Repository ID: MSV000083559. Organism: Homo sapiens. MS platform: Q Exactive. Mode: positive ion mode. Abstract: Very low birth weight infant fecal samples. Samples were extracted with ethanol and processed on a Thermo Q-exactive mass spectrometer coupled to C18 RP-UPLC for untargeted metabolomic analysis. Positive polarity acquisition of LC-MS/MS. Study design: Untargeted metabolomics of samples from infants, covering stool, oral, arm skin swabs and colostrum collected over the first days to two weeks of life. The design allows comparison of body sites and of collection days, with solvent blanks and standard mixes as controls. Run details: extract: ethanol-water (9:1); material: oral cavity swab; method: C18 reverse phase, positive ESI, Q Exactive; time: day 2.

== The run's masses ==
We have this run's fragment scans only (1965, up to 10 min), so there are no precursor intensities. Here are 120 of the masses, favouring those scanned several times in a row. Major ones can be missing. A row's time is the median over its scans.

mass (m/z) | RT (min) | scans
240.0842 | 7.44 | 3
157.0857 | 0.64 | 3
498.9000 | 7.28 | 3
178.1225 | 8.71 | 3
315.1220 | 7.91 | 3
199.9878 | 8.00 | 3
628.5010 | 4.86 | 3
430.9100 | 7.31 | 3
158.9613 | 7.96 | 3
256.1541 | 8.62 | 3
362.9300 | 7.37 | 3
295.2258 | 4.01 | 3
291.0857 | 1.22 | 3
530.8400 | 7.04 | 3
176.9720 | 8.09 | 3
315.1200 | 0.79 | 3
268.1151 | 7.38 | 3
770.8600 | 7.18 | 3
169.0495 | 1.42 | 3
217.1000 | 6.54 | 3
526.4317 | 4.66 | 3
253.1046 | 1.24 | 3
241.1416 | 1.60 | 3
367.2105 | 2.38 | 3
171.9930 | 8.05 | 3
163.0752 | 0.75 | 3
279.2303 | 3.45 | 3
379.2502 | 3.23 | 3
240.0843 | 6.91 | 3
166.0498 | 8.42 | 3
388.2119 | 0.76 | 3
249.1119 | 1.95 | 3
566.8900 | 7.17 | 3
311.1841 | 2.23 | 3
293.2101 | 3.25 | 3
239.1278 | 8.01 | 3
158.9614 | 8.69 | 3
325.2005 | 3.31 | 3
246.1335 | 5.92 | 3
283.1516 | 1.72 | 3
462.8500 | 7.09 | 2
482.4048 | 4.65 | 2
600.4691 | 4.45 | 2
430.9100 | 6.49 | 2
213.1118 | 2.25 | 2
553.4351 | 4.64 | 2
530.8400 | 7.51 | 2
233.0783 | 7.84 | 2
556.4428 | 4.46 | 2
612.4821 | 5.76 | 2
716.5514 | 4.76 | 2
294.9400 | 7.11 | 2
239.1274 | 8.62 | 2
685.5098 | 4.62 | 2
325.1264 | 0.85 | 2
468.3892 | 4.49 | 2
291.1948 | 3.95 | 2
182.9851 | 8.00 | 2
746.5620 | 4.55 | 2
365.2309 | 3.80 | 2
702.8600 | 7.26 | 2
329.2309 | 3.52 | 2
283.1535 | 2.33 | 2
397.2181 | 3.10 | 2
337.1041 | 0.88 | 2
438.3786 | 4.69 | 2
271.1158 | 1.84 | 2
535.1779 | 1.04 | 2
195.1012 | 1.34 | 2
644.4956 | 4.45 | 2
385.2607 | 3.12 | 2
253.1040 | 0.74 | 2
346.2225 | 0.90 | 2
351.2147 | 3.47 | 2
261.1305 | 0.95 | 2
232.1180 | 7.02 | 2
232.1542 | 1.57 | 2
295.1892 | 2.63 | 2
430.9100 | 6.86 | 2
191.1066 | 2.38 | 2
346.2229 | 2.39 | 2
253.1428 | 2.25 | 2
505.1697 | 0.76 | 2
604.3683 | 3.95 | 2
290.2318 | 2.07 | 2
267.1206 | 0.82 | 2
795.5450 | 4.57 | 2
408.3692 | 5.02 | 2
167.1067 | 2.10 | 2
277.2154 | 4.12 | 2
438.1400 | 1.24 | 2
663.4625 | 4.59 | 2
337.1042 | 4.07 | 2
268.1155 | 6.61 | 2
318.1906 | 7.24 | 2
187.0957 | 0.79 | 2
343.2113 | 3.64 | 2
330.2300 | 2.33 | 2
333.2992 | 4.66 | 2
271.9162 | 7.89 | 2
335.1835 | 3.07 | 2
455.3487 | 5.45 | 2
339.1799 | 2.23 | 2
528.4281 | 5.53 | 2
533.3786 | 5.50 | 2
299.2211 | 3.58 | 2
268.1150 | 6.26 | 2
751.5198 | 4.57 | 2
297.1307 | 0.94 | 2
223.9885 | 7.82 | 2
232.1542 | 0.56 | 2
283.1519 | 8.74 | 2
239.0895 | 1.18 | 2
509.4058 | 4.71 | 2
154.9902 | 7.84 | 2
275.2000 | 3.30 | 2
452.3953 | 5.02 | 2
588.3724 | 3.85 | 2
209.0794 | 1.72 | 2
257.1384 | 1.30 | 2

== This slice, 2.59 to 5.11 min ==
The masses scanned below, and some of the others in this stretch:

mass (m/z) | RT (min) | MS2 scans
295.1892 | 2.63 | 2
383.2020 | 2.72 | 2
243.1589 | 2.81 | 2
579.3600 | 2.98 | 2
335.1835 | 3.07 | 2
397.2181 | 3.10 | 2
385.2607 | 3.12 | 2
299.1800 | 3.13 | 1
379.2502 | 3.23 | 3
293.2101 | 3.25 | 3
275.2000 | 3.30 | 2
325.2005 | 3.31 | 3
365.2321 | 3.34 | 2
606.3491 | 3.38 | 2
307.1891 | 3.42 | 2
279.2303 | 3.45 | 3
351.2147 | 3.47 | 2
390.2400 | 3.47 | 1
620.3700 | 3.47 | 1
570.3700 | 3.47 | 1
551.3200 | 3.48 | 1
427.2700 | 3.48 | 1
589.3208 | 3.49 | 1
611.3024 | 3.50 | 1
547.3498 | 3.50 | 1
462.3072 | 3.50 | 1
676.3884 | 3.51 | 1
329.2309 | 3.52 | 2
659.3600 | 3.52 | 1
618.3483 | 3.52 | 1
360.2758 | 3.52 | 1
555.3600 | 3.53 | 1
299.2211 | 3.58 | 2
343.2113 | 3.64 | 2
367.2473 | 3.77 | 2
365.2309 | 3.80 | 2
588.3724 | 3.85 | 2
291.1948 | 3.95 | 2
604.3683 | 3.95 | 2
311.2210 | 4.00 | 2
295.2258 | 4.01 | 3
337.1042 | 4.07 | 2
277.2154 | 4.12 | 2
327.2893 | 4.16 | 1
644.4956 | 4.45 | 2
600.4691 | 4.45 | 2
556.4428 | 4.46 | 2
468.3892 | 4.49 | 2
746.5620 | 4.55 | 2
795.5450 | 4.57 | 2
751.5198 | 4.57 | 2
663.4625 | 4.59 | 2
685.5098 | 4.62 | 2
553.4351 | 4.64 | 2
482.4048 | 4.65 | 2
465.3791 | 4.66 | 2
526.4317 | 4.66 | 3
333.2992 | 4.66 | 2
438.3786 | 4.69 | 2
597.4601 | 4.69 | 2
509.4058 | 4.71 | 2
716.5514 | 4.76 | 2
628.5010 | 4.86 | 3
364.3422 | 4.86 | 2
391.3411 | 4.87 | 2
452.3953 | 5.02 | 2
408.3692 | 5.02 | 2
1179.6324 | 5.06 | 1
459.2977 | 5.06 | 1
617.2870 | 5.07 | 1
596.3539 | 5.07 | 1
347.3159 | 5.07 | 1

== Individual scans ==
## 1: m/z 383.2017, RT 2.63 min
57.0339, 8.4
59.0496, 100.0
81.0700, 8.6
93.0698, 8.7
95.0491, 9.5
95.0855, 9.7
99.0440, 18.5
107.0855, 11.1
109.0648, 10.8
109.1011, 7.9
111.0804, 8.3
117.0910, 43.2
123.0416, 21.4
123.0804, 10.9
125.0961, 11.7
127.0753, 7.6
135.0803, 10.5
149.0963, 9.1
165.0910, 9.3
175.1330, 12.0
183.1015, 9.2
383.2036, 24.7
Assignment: Ion formula probably C18H32NaO7+. Another ion of the same compound would help confirm this. Confidence 0.71.
Peak formulas, by exact mass:
57.0339 C3H5O+
59.0496 C3H7O+
81.0700 C6H9+
93.0698 C7H9+
95.0491 C6H7O+
95.0855 C7H11+
99.0440 C5H7O2+
107.0855 C8H11+
109.0648 C7H9O+
109.1011 C8H13+
111.0804 C7H11O+
117.0910 C6H13O2+
123.0416 C5H8NaO2+
127.0753 C7H11O2+
165.0910 C10H13O2+
175.1330 C9H19O3+
183.1015 C10H15O3+
383.2036 C18H32NaO7+ (precursor)

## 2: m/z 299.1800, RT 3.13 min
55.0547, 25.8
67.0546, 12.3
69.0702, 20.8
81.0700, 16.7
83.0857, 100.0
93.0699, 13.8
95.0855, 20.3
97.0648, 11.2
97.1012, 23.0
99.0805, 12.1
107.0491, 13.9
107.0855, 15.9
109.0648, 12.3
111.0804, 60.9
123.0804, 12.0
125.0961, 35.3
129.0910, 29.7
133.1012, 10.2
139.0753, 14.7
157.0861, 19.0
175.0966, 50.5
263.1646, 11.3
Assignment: Ion formula probably C14H28NaO5+. Another ion of the same compound would help confirm this. Confidence 0.86.
Peak formulas, by exact mass:
55.0547 C4H7+
67.0546 C5H7+
69.0702 C5H9+
81.0700 C6H9+
83.0857 C6H11+
93.0699 C7H9+
95.0855 C7H11+
97.0648 C6H9O+
97.1012 C7H13+
99.0805 C6H11O+
107.0491 C7H7O+
107.0855 C8H11+
109.0648 C7H9O+
111.0804 C7H11O+
129.0910 C7H13O2+ loss of C7H15NaO3
139.0753 C8H11O2+
157.0861 C8H13O3+
175.0966 C8H15O4+ loss of C6H13NaO

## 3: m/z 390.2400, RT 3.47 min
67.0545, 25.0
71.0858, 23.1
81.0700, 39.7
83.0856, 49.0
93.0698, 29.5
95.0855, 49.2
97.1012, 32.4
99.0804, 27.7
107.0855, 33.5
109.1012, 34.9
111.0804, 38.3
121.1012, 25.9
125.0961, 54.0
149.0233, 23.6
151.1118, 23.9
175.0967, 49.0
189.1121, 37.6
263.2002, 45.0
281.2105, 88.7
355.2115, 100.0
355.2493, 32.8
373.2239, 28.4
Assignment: By mass alone: 109.1012 C8H13+, 107.0855 C8H11+, 97.1012 C7H13+, 95.0855 C7H11+, 93.0698 C7H9+, 83.0856 C6H11+, 81.0700 C6H9+, 71.0858 C5H11+, 67.0545 C5H7+. Formula: undetermined. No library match.

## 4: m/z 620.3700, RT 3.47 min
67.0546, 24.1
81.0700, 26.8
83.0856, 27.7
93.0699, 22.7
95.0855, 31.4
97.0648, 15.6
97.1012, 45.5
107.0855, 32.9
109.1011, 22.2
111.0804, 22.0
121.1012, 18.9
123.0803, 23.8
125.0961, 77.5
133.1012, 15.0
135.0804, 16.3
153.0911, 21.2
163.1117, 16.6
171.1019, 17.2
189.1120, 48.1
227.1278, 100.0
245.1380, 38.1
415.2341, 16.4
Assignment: By mass alone: 109.1011 C8H13+, 107.0855 C8H11+, 97.1012 C7H13+, 95.0855 C7H11+, 93.0699 C7H9+, 83.0856 C6H11+, 81.0700 C6H9+, 67.0546 C5H7+. Tentative formulas, best first: C34H55NO7P+, score 0.27. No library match.

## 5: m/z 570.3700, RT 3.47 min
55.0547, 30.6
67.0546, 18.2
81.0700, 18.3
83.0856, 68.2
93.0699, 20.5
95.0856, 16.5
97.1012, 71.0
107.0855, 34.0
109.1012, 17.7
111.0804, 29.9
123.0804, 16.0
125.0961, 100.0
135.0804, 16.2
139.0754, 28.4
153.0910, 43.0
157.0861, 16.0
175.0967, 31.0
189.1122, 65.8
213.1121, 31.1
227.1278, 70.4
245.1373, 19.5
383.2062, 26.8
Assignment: By mass alone: 109.1012 C8H13+, 107.0855 C8H11+, 97.1012 C7H13+, 95.0856 C7H11+, 93.0699 C7H9+, 83.0856 C6H11+, 81.0700 C6H9+, 67.0546 C5H7+, 55.0547 C4H7+. Tentative formulas, best first: C34H53NO4P+, score 0.13. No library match.

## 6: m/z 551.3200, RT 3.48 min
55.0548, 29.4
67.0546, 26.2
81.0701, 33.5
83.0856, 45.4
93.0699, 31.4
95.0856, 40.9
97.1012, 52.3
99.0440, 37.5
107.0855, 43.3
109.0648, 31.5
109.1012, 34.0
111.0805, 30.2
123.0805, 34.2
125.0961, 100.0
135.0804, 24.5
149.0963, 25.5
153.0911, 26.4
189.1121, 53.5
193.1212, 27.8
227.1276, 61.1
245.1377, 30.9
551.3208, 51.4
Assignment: By mass alone: 109.1012 C8H13+, 107.0855 C8H11+, 97.1012 C7H13+, 95.0856 C7H11+, 93.0699 C7H9+, 83.0856 C6H11+, 81.0701 C6H9+, 67.0546 C5H7+, 55.0548 C4H7+. Tentative formulas, best first: C30H47O9+, score 0.30. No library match.

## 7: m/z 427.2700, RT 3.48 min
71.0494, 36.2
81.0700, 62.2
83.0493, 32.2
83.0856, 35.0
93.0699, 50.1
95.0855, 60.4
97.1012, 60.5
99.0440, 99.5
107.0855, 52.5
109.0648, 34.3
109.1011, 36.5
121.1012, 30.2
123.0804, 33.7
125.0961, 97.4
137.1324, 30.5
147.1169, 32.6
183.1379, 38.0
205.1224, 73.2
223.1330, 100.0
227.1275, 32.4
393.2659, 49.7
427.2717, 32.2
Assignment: Ion formula probably C23H39O7+. Another ion of the same compound would help confirm this. Confidence 0.58.
Peak formulas, by exact mass:
71.0494 C4H7O+
81.0700 C6H9+
83.0493 C5H7O+
83.0856 C6H11+
93.0699 C7H9+
95.0855 C7H11+
97.1012 C7H13+
99.0440 C5H7O2+
107.0855 C8H11+
109.0648 C7H9O+
109.1011 C8H13+
137.1324 C10H17+
147.1169 C11H15+
183.1379 C11H19O2+
205.1224 C13H17O2+
223.1330 C13H19O3+
227.1275 C12H19O4+
427.2717 C23H39O7+ (precursor)

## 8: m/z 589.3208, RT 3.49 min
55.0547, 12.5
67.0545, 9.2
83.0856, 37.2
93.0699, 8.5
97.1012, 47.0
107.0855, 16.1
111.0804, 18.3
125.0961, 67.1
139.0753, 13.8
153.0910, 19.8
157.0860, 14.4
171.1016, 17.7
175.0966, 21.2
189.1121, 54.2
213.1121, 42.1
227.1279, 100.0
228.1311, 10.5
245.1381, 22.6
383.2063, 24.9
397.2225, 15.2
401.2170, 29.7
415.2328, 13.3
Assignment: Ion formula probably C29H49O12+.
Peak formulas, by exact mass:
55.0547 C4H7+
67.0545 C5H7+
83.0856 C6H11+
93.0699 C7H9+
97.1012 C7H13+
107.0855 C8H11+
111.0804 C7H11O+
139.0753 C8H11O2+
153.0910 C9H13O2+
157.0860 C8H13O3+
171.1016 C9H15O3+
175.0966 C8H15O4+
189.1121 C9H17O4+
213.1121 C11H17O4+
227.1279 C12H19O4+
245.1381 C12H21O5+
383.2063 C20H31O7+
397.2225 C21H33O7+ loss of C8H16O5
401.2170 C20H33O8+ loss of C9H16O4
415.2328 C21H35O8+ loss of C8H14O4

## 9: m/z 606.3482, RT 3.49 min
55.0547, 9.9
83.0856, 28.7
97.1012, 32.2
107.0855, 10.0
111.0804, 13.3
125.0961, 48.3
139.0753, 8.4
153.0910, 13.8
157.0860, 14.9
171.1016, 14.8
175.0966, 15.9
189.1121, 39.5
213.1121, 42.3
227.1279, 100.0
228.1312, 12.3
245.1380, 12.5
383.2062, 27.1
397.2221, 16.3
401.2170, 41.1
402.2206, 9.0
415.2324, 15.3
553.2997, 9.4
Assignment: Ion formula probably C29H52NO12+.
Peak formulas, by exact mass:
55.0547 C4H7+
83.0856 C6H11+
97.1012 C7H13+
107.0855 C8H11+
111.0804 C7H11O+
139.0753 C8H11O2+
153.0910 C9H13O2+
157.0860 C8H13O3+
171.1016 C9H15O3+
175.0966 C8H15O4+
189.1121 C9H17O4+
213.1121 C11H17O4+
227.1279 C12H19O4+
245.1380 C12H21O5+
383.2062 C20H31O7+
397.2221 C21H33O7+
401.2170 C20H33O8+
415.2324 C21H35O8+ loss of C8H17NO4
553.2997 C29H45O10+ loss of 2 H2O + NH3

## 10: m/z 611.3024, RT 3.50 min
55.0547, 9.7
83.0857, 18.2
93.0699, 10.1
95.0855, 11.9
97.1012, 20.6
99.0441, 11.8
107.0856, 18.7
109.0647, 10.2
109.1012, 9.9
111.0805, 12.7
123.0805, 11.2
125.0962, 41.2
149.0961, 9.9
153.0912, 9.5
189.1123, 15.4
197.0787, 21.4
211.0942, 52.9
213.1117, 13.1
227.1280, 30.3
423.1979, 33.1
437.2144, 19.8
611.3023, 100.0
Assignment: Ion formula probably C29H48NaO12+.
Peak formulas, by exact mass:
55.0547 C4H7+
83.0857 C6H11+
93.0699 C7H9+
95.0855 C7H11+
97.1012 C7H13+
99.0441 C5H7O2+
107.0856 C8H11+
109.0647 C7H9O+
109.1012 C8H13+
111.0805 C7H11O+
153.0912 C9H13O2+
189.1123 C9H17O4+
197.0787 C8H14NaO4+
211.0942 C9H16NaO4+
213.1117 C11H17O4+
227.1280 C12H19O4+
423.1979 C20H32NaO8+ loss of C9H16O4
611.3023 C29H48NaO12+ (precursor)

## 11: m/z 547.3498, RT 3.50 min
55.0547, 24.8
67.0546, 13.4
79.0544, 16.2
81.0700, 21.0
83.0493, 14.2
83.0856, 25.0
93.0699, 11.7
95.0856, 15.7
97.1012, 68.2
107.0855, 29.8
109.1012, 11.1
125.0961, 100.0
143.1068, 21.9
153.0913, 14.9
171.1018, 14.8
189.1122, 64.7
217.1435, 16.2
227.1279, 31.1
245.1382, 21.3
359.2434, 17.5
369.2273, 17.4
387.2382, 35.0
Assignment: Ion formula probably C28H51O10+. Another ion of the same compound would help confirm this. Confidence 0.61.
Peak formulas, by exact mass:
55.0547 C4H7+
67.0546 C5H7+
79.0544 C6H7+
81.0700 C6H9+
83.0493 C5H7O+
83.0856 C6H11+
93.0699 C7H9+
95.0856 C7H11+
97.1012 C7H13+
107.0855 C8H11+
109.1012 C8H13+
143.1068 C8H15O2+
153.0913 C9H13O2+
171.1018 C9H15O3+
189.1122 C9H17O4+
217.1435 C11H21O4+
227.1279 C12H19O4+
245.1382 C12H21O5+
359.2434 C19H35O6+ loss of C9H16O4
369.2273 C20H33O6+ loss of C8H18O4
387.2382 C20H35O7+ loss of C8H16O3

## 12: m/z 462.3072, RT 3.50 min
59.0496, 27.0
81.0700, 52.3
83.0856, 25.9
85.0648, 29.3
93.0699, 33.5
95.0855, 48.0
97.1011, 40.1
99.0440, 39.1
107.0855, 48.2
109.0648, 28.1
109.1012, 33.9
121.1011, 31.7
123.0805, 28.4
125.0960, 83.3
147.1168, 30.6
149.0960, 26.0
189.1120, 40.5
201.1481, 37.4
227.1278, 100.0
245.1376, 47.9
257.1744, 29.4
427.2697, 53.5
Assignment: C23H44NO8+; most likely C23H40O8 as [M+NH4]+. No structure assigned. Confidence 0.75.
Peak formulas, by exact mass:
59.0496 C3H7O+
81.0700 C6H9+
83.0856 C6H11+
85.0648 C5H9O+
93.0699 C7H9+
95.0855 C7H11+
97.1011 C7H13+
99.0440 C5H7O2+
107.0855 C8H11+
109.0648 C7H9O+
109.1012 C8H13+
147.1168 C11H15+
189.1120 C9H17O4+
201.1481 C11H21O3+
227.1278 C12H19O4+
245.1376 C12H21O5+
257.1744 C14H25O4+
427.2697 C23H39O7+ loss of H2O + NH3

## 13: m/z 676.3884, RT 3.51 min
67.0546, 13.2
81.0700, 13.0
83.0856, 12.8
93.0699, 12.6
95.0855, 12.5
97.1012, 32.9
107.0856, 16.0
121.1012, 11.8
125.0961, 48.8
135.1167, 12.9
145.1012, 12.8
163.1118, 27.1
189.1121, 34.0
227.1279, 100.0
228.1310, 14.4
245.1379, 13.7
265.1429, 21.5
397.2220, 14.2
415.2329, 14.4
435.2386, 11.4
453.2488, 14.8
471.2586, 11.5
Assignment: By mass alone: 145.1012 C11H13+, 135.1167 C10H15+, 107.0856 C8H11+, 97.1012 C7H13+, 95.0855 C7H11+, 93.0699 C7H9+, 83.0856 C6H11+, 81.0700 C6H9+, 67.0546 C5H7+. Tentative formulas, best first: C33H58NO13+, score 0.19. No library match.

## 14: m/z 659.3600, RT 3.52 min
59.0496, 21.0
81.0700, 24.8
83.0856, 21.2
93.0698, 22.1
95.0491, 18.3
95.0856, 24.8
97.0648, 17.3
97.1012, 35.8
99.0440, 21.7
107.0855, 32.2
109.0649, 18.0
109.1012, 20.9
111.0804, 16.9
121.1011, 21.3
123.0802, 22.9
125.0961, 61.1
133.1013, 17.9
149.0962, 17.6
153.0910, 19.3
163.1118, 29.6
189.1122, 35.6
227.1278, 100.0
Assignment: By mass alone: 109.1012 C8H13+, 107.0855 C8H11+, 97.1012 C7H13+, 95.0856 C7H11+, 93.0698 C7H9+, 83.0856 C6H11+, 81.0700 C6H9+, 59.0496 C3H7O+. Tentative formulas, best first: C33H55O13+, score 0.12. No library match.

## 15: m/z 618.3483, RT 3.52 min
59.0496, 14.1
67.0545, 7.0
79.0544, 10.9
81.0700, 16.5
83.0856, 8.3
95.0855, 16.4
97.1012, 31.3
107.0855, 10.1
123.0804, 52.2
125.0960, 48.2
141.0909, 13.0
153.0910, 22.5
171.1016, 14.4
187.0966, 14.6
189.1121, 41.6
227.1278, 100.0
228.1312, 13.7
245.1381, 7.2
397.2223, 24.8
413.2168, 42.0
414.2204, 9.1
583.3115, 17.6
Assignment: Mass differences fit H2O + NH3 to 583.3115. By mass alone: 107.0855 C8H11+, 97.1012 C7H13+, 95.0855 C7H11+, 83.0856 C6H11+, 81.0700 C6H9+, 79.0544 C6H7+, 67.0545 C5H7+, 59.0496 C3H7O+. Tentative formulas, best first: C30H52NO12+, score 0.29. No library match.

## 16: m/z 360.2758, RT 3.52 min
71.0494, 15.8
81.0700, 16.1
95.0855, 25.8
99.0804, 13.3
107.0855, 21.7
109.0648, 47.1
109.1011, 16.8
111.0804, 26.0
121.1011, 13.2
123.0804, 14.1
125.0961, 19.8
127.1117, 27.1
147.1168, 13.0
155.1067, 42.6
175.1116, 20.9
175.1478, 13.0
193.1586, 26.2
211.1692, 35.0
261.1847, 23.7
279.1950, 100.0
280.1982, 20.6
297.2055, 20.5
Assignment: By mass alone: 147.1168 C11H15+, 109.1011 C8H13+, 107.0855 C8H11+, 95.0855 C7H11+, 81.0700 C6H9+. Tentative formulas, best first: C19H38NO5+, score 0.37. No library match.

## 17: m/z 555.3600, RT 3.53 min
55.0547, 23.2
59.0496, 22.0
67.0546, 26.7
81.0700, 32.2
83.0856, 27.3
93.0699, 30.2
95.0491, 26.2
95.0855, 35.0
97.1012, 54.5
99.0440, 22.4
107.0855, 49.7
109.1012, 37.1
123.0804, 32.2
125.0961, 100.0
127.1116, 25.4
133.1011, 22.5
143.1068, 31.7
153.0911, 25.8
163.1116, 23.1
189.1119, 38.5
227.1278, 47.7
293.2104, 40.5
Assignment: By mass alone: 109.1012 C8H13+, 107.0855 C8H11+, 97.1012 C7H13+, 95.0855 C7H11+, 93.0699 C7H9+, 83.0856 C6H11+, 81.0700 C6H9+, 67.0546 C5H7+, 59.0496 C3H7O+, 55.0547 C4H7+. Tentative formulas, best first: C34H52O4P+, score 0.10. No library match.

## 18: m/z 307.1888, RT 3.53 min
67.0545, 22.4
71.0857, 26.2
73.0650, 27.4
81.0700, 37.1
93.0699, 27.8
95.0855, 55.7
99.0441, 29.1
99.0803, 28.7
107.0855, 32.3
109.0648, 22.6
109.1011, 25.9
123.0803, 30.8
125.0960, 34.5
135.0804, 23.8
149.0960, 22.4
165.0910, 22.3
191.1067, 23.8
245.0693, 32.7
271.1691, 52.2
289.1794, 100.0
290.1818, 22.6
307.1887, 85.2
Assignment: The ion is C18H27O4+. This scan alone may not settle the call. Confidence 0.95.
Peak formulas, by exact mass:
67.0545 C5H7+
71.0857 C5H11+
73.0650 C4H9O+
81.0700 C6H9+
93.0699 C7H9+
95.0855 C7H11+
99.0441 C5H7O2+
99.0803 C6H11O+
107.0855 C8H11+
109.0648 C7H9O+ loss of C11H18O3
109.1011 C8H13+ loss of C10H14O4
165.0910 C10H13O2+ loss of C8H14O2
191.1067 C12H15O2+ loss of C6H12O2
271.1691 C18H23O2+ loss of 2 H2O
289.1794 C18H25O3+ loss of H2O
307.1887 C18H27O4+ (precursor)

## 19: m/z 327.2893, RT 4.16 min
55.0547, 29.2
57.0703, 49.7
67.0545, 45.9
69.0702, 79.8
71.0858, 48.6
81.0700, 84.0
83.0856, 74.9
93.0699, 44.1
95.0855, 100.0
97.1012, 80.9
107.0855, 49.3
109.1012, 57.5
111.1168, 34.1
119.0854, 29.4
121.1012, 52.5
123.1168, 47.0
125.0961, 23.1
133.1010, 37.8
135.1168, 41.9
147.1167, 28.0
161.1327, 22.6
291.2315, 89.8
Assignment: C20H39O3+; most likely C20H38O3 as [M+H]+. No structure assigned. Confidence 0.74.
Possible structures for C20H38O3 [M+H]+ (probability):
ethyl 8-(3-octyloxiran-2-yl)octanoate, CCCCCCCCC1OC1CCCCCCCC(=O)OCC, p=8%
other, p=92%
Peak formulas, by exact mass:
55.0547 C4H7+
57.0703 C4H9+
67.0545 C5H7+
69.0702 C5H9+
71.0858 C5H11+
81.0700 C6H9+
83.0856 C6H11+
93.0699 C7H9+
95.0855 C7H11+
97.1012 C7H13+
107.0855 C8H11+
109.1012 C8H13+
111.1168 C8H15+
119.0854 C9H11+
123.1168 C9H15+
135.1168 C10H15+
147.1167 C11H15+
161.1327 C12H17+

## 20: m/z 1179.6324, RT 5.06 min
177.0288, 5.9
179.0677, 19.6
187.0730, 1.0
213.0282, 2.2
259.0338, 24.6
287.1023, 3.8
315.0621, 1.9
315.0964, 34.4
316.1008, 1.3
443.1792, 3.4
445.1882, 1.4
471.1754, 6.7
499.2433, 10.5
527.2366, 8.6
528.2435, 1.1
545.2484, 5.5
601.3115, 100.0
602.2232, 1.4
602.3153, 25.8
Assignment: The ion is C56H102NaO20P2+. Another ion of the same compound would help confirm this. Much of the strong signal is not assigned to this ion.

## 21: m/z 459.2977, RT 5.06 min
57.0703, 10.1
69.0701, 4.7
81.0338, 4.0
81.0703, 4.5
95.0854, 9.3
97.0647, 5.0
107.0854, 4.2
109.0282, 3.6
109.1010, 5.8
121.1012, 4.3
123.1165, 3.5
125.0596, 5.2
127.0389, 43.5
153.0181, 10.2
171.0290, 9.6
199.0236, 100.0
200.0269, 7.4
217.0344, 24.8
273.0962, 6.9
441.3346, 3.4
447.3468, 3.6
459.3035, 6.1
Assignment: C24H43O8+; most likely C24H42O8 as [M+H]+. No structure assigned. Confidence 0.82. Likely class: Carboxylic acids and derivatives. This scan alone may not settle the call.
Possible structures for C24H42O8 [M+H]+ (probability):
tetrabutyl butane-1,2,3,4-tetracarboxylate, CCCCOC(=O)CC(C(=O)OCCCC)C(CC(=O)OCCCC)C(=O)OCCCC, p=30%
tetrakis(2-methylpropyl) butane-1,2,3,4-tetracarboxylate, CC(C)COC(=O)CC(C(=O)OCC(C)C)C(CC(=O)OCC(C)C)C(=O)OCC(C)C, p=10%
tetrabutan-2-yl butane-1,2,3,4-tetracarboxylate, CCC(C)OC(=O)CC(C(=O)OC(C)CC)C(CC(=O)OC(C)CC)C(=O)OC(C)CC, p=4%
tetratert-butyl butane-1,2,3,4-tetracarboxylate, CC(C)(C)OC(=O)CC(C(=O)OC(C)(C)C)C(CC(=O)OC(C)(C)C)C(=O)OC(C)(C)C, p=3%
other, p=53%
Peak formulas, by exact mass:
57.0703 C4H9+
69.0701 C5H9+
81.0703 C6H9+
95.0854 C7H11+
97.0647 C6H9O+
107.0854 C8H11+
109.1010 C8H13+
125.0596 C7H9O2+
127.0389 C6H7O3+
153.0181 C7H5O4+
171.0290 C7H7O5+
199.0236 C8H7O6+
217.0344 C8H9O7+
273.0962 C12H17O7+ loss of C12H26O

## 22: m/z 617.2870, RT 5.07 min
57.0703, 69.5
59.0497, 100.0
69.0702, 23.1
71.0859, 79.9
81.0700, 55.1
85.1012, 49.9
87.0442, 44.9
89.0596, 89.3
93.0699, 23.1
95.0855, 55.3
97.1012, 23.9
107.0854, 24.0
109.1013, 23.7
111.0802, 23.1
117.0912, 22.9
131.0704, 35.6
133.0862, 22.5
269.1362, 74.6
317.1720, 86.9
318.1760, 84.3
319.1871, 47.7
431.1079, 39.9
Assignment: By mass alone: 109.1013 C8H13+, 107.0854 C8H11+, 97.1012 C7H13+, 95.0855 C7H11+, 93.0699 C7H9+, 89.0596 C4H9O2+, 87.0442 C4H7O2+, 85.1012 C6H13+, 81.0700 C6H9+, 71.0859 C5H11+, 69.0702 C5H9+, 59.0497 C3H7O+, 57.0703 C4H9+. Often a marker: 89.0596 (polyethylene glycol unit); isomers are possible. Formula: undetermined. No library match.

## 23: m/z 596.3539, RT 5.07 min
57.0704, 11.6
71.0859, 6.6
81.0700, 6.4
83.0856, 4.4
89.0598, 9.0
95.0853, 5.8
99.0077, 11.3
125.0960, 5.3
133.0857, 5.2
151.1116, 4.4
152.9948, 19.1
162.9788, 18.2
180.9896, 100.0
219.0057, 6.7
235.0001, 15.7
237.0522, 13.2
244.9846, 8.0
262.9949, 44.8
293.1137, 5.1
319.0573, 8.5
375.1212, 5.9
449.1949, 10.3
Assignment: C28H55NO10P+; most likely C28H51O10P as [M+NH4]+. No structure assigned. Confidence 0.77.
Possible structures for C28H51O10P [M+NH4]+ (probability):
CCCCOC(=O)CC(C(=O)OCCCC)P(=O)(OCCCC)C(CC(=O)OCCCC)C(=O)OCCCC (in silico), p=16%
other, p=84%
Peak formulas, by exact mass:
57.0704 C4H9+
71.0859 C5H11+
81.0700 C6H9+
83.0856 C6H11+
89.0598 C4H9O2+
95.0853 C7H11+
99.0077 C4H3O3+
151.1116 C10H15O+
152.9948 C3H6O5P+
162.9788 C4H4O5P+
180.9896 C4H6O6P+
219.0057 C7H8O6P+
235.0001 C7H8O7P+
237.0522 C8H14O6P+
244.9846 C8H6O7P+
262.9949 C8H8O8P+
293.1137 C12H22O6P+
319.0573 C12H16O8P+

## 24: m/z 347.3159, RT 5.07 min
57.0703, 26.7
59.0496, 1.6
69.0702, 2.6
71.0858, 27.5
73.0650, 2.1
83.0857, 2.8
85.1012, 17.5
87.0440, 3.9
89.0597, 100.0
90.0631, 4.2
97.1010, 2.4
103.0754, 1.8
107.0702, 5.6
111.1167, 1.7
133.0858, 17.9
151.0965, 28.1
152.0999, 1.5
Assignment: [M+H]+ of C20H42O4; probably 2-[2-(2-tetradecoxyethoxy)ethoxy]ethanol, CCCCCCCCCCCCCCOCCOCCOCCO or a near isomer. Confidence 0.71. Likely class: Organooxygen compounds.
Peak formulas, by exact mass:
57.0703 C4H9+
71.0858 C5H11+
85.1012 C6H13+
107.0702 C4H11O3+
151.0965 C6H15O4+ loss of C14H28

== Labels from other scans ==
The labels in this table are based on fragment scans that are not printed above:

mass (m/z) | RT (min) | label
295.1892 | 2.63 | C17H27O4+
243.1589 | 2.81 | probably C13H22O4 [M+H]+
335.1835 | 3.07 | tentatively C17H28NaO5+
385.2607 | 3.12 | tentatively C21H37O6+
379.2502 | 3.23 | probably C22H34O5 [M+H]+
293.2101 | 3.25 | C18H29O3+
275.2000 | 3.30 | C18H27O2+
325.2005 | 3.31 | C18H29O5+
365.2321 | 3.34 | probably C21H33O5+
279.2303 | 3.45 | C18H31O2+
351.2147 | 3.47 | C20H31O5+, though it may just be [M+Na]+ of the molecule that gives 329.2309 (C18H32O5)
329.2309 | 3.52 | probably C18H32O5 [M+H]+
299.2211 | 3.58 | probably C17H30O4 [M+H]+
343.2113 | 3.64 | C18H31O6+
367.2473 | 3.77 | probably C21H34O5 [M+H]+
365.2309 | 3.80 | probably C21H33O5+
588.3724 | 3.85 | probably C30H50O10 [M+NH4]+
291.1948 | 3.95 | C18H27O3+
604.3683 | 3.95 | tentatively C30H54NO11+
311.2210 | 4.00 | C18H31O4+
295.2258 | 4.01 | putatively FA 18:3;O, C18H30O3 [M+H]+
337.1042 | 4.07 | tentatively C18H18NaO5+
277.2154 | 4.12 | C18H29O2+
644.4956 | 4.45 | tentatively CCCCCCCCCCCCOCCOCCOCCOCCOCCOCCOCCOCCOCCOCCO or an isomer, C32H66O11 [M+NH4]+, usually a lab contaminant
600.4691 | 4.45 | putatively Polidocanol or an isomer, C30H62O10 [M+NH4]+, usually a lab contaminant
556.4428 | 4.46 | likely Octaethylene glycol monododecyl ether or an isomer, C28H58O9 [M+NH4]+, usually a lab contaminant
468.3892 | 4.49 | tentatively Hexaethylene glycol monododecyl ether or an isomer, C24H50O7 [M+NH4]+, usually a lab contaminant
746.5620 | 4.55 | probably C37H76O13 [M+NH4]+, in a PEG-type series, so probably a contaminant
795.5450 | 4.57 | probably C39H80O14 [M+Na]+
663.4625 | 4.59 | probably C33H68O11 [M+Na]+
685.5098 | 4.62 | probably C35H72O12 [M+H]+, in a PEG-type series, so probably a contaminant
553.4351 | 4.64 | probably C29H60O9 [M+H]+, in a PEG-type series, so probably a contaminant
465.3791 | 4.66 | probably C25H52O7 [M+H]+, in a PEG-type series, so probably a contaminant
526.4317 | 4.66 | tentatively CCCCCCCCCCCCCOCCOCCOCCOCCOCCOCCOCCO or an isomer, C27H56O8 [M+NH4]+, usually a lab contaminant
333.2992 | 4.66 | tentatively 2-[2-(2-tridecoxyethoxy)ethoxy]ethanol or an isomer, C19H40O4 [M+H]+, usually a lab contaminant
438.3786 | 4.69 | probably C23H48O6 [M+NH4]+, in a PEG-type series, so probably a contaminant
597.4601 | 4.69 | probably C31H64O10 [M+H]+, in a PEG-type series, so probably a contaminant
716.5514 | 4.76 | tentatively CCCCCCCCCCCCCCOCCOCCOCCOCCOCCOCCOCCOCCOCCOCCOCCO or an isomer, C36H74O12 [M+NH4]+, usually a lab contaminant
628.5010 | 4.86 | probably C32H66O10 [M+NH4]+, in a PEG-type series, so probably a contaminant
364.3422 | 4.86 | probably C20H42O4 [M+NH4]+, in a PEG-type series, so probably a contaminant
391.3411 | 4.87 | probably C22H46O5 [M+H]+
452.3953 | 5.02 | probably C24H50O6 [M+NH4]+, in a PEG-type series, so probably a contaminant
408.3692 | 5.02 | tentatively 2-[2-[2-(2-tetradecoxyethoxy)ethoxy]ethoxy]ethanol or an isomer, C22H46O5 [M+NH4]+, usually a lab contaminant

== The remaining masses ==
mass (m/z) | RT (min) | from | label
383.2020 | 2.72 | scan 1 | tentatively C18H32NaO7+
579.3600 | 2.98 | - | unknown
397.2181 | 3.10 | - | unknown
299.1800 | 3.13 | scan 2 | tentatively C14H28NaO5+
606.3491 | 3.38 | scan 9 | tentatively C29H52NO12+
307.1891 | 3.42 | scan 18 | probably C18H27O4+
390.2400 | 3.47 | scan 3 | unknown
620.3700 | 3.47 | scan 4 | unknown
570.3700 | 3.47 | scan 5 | unknown
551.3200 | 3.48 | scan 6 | unknown
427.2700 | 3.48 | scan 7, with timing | probably [M+H-H2O]+ of the molecule that gives 462.3072 (C23H40O8)
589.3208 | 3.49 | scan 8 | tentatively C29H49O12+
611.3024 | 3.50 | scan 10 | tentatively C29H48NaO12+
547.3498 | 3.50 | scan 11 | tentatively C28H51O10+
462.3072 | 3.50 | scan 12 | probably C23H40O8 [M+NH4]+
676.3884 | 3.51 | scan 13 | unknown
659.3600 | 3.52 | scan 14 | unknown
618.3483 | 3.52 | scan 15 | unknown
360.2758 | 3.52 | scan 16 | unknown
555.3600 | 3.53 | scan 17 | unknown
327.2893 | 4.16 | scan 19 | probably C20H38O3 [M+H]+
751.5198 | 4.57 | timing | probably [M+Na]+ of the molecule that gives 746.5620 (C37H76O13), in a PEG-type series, so probably a contaminant
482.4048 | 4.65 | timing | probably [M+NH4]+ of the molecule that gives 465.3791 (C25H52O7), in a PEG-type series, so probably a contaminant
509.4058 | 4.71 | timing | probably [M+H]+ of the molecule that gives 526.4317 (tentatively CCCCCCCCCCCCCOCCOCCOCCOCCOCCOCCOCCO or an isomer), usually a lab contaminant
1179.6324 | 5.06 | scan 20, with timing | probably [2M+Na]+ of the molecule that gives 596.3539 (C28H51O10P)
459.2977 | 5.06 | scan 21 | probably C24H42O8 [M+H]+
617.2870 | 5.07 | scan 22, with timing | probably [M+K]+ of the molecule that gives 596.3539 (C28H51O10P)
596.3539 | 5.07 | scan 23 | probably C28H51O10P [M+NH4]+
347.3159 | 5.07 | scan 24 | likely 2-[2-(2-tetradecoxyethoxy)ethoxy]ethanol or an isomer, C20H42O4 [M+H]+, usually a lab contaminant

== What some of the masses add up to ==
- At 3.50 min, 2 masses probably come from one molecule, C23H40O8: 462.3072 [M+NH4]+ and 427.2700 [M+H-H2O]+.
- At 4.55 min, 2 masses probably come from one molecule, C37H76O13, in a PEG-type series, so probably a contaminant: 746.5620 [M+NH4]+ and 751.5198 [M+Na]+.
- At 4.66 min, 2 masses probably come from one molecule, C25H52O7, in a PEG-type series, so probably a contaminant: 465.3791 [M+H]+ and 482.4048 [M+NH4]+.
- At 4.66 min, 2 masses probably come from one molecule, tentatively CCCCCCCCCCCCCOCCOCCOCCOCCOCCOCCOCCO or an isomer (C27H56O8), usually a lab contaminant: 526.4317 [M+NH4]+ and 509.4058 [M+H]+.
- At 5.07 min, 3 masses probably come from one molecule, C28H51O10P: 596.3539 [M+NH4]+, 617.2870 [M+K]+ and 1179.6324 [2M+Na]+.